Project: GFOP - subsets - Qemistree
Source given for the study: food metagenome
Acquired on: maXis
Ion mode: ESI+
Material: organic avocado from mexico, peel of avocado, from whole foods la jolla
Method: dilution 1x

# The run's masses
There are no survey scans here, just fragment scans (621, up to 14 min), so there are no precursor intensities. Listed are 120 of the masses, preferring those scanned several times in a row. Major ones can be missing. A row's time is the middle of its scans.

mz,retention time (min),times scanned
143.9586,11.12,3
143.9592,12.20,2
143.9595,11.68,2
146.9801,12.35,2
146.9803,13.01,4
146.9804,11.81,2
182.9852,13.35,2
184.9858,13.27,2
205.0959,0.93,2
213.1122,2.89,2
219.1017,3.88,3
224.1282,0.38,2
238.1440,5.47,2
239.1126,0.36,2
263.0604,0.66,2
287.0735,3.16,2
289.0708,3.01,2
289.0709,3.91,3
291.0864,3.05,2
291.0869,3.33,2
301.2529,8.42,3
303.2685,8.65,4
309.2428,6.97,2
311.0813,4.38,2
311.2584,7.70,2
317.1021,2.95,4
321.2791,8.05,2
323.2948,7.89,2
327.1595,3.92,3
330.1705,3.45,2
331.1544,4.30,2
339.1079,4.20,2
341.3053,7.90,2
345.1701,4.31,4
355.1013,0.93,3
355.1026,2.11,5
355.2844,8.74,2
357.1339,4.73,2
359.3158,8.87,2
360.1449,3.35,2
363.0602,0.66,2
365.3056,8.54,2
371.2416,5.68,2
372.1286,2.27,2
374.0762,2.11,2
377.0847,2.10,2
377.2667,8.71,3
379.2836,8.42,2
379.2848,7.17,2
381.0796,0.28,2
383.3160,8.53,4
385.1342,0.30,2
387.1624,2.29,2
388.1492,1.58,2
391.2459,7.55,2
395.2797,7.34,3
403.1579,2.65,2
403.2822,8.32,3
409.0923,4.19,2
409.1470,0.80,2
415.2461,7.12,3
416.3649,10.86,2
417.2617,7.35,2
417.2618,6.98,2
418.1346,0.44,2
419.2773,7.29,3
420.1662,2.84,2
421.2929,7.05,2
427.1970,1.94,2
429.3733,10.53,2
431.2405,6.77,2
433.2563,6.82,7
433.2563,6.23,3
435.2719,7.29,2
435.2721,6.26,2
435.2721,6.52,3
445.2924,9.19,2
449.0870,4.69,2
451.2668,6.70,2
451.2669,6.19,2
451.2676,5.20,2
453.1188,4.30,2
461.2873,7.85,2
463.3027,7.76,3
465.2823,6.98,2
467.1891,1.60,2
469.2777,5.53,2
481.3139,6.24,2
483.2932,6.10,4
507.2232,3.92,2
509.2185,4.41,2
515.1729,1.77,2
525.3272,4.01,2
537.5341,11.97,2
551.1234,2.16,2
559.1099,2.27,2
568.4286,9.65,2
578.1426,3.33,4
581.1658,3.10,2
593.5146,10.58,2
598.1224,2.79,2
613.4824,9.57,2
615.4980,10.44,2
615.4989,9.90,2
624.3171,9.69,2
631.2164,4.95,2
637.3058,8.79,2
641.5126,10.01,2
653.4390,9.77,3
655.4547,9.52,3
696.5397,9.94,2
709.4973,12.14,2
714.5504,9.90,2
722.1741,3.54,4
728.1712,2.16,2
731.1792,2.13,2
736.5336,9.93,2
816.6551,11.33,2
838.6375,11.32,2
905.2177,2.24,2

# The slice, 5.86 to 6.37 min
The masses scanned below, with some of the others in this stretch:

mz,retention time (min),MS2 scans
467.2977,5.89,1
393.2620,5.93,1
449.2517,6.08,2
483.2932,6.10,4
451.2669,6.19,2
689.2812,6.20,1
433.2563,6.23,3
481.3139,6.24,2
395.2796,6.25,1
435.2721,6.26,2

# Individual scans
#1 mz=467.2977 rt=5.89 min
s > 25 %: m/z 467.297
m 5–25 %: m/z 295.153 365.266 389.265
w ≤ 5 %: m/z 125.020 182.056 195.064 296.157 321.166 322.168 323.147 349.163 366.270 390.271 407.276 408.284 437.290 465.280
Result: C24H44NaO7+; most likely C24H44O7 as [M+Na]+. No structure assigned. (p = 0.75).
Peak formulas, by exact mass:
  467.297: precursor
  365.266: C20H38NaO4+
  323.147: C15H24NaO6+
  295.153: C14H24NaO5+
  195.064: C8H12NaO4+
  125.020: C4H6NaO3+

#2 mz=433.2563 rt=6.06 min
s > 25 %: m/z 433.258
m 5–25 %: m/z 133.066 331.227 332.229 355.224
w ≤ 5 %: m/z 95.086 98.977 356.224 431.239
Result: C23H38NaO6+; most likely C23H38O6 as [M+Na]+. No structure assigned. (p = 0.90).
Peak formulas, by exact mass:
  433.258: precursor
  331.227: C21H31O3+
  133.066: C9H9O+
  95.086: C7H11+

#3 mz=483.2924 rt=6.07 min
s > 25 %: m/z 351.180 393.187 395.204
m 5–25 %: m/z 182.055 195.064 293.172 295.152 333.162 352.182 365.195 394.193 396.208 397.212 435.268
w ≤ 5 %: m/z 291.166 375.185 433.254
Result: C24H44NaO8+; most likely C24H44O8 as [M+Na]+. No structure assigned.

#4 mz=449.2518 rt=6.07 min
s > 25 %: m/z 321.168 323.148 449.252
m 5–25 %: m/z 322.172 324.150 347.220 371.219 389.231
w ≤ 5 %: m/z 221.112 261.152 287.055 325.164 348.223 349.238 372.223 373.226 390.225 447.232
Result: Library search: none. Ranked ion formulas (unconfirmed): C23H38NaO7+ 0.27. Mass differences fit C2H4O2 to 389.231.

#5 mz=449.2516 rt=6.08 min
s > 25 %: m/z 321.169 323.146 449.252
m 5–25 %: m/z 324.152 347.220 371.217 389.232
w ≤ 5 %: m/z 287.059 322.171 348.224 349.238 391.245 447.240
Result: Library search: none. Ranked ion formulas (unconfirmed): C23H38NaO7+ 0.32.

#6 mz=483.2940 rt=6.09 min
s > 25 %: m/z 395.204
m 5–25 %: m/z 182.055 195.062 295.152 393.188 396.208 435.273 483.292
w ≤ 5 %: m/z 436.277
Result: C24H44NaO8+; most likely C24H44O8 as [M+Na]+. No structure assigned. (p = 0.80).
Peak formulas, by exact mass:
  483.292: precursor
  435.273: C23H40NaO6+
  395.204: C19H32NaO7+
  295.152: C14H24NaO5+
  195.062: C8H12NaO4+

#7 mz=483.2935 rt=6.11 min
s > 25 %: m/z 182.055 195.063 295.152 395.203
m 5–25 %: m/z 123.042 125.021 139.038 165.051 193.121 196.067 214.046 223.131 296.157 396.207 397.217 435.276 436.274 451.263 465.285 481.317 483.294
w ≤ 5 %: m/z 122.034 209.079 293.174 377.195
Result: C24H44NaO8+; most likely C24H44O8 as [M+Na]+. No structure assigned.

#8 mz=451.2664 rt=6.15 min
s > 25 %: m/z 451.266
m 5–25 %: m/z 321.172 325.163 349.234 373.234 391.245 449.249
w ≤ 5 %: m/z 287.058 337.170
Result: Tentative composition C23H40NaO7+.

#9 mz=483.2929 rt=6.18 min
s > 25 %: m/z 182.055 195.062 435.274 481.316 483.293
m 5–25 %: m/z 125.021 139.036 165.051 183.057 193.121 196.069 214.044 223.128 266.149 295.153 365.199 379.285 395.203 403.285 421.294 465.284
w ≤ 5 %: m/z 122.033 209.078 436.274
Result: C24H44NaO8+; most likely C24H44O8 as [M+Na]+. No structure assigned. This scan alone may not settle the call. (p = 0.75).
Peak formulas, by exact mass:
  483.293: precursor
  465.284: C24H42NaO7+
  421.294: C23H42NaO5+
  379.285: C23H39O4+
  295.153: C14H24NaO5+
  209.078: C9H14NaO4+
  195.062: C8H12NaO4+
  139.036: C5H8NaO3+
  125.021: C4H6NaO3+

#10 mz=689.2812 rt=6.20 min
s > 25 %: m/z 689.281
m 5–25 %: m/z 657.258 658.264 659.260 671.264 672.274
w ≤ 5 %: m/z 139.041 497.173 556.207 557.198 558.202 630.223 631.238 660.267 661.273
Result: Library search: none. No confident formula.

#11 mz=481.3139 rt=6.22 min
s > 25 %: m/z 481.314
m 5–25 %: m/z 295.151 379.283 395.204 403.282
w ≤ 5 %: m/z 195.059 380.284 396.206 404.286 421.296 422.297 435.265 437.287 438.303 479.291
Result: Tentative composition C25H46NaO7+. (p = 0.70).
Peak formulas, by exact mass:
  481.314: precursor
  421.296: C25H41O5+
  403.282: C23H40NaO4+
  395.204: C19H32NaO7+
  379.283: C21H40NaO4+

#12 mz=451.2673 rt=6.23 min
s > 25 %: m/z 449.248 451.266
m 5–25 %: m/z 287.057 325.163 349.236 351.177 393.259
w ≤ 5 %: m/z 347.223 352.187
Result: Tentative composition C23H40NaO7+. Another ion of the same compound would help confirm this.

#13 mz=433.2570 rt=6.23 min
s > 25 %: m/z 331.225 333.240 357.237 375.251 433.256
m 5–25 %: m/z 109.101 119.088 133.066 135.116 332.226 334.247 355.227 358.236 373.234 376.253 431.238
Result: C23H38NaO6+; most likely C23H38O6 as [M+Na]+. No structure assigned. This scan alone may not settle the call. (p = 0.91).
Peak formulas, by exact mass:
  433.256: precursor
  375.251: C21H36NaO4+
  355.227: C23H31O3+
  333.240: C19H34NaO3+
  331.225: C19H32NaO3+
  135.116: C10H15+
  133.066: C9H9O+
  109.101: C8H13+

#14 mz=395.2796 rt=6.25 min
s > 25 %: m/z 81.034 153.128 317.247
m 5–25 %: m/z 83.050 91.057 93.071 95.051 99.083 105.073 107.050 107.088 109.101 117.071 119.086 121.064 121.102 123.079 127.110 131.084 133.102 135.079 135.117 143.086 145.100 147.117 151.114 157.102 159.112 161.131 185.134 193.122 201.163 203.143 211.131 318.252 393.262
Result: C23H39O5+; most likely C23H38O5 as [M+H]+. No structure assigned. (p = 0.73).
Peak formulas, by exact mass:
  317.247: C21H33O2+
  203.143: C14H19O+
  201.163: C15H21+
  193.122: C12H17O2+
  157.102: C12H13+
  153.128: C10H17O+
  147.117: C11H15+
  143.086: C11H11+
  135.117: C10H15+
  133.102: C10H13+
  121.102: C9H13+
  121.064: C8H9O+
  119.086: C9H11+
  117.071: C9H9+
  109.101: C8H13+
  107.050: C7H7O+
  83.050: C5H7O+
  81.034: C5H5O+

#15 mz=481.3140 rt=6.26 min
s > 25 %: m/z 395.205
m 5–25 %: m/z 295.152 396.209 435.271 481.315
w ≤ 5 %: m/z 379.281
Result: Tentative composition C25H46NaO7+. (p = 0.70).
Peak formulas, by exact mass:
  481.315: precursor
  395.205: C19H32NaO7+
  295.152: C14H24NaO5+

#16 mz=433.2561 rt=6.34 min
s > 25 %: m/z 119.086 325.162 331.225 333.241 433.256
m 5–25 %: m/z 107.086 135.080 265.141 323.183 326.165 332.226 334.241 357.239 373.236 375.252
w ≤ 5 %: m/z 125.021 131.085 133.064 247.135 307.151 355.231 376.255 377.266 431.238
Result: Tentative composition C23H38NaO6+. (p = 0.73).
Peak formulas, by exact mass:
  433.256: precursor
  377.266: C21H38NaO4+
  375.252: C21H36NaO4+
  373.236: C21H34NaO4+
  333.241: C19H34NaO3+
  331.225: C19H32NaO3+
  325.162: C15H26NaO6+
  323.183: C16H28NaO5+
  265.141: C13H22NaO4+
  135.080: C9H11O+
  131.085: C10H11+
  125.021: C4H6NaO3+
  119.086: C9H11+
  107.086: C8H11+

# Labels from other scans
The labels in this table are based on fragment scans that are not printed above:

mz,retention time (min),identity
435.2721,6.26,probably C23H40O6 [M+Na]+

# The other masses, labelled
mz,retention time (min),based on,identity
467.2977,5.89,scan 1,probably C24H44O7 [M+Na]+
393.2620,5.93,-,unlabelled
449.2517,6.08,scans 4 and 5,unlabelled
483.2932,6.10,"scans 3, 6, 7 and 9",probably C24H44O8 [M+Na]+
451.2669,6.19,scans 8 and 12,tentatively C23H40NaO7+
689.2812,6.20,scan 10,unlabelled
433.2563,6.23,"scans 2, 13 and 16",probably C23H38O6 [M+Na]+
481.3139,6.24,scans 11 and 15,tentatively C25H46NaO7+
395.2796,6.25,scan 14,probably C23H38O5 [M+H]+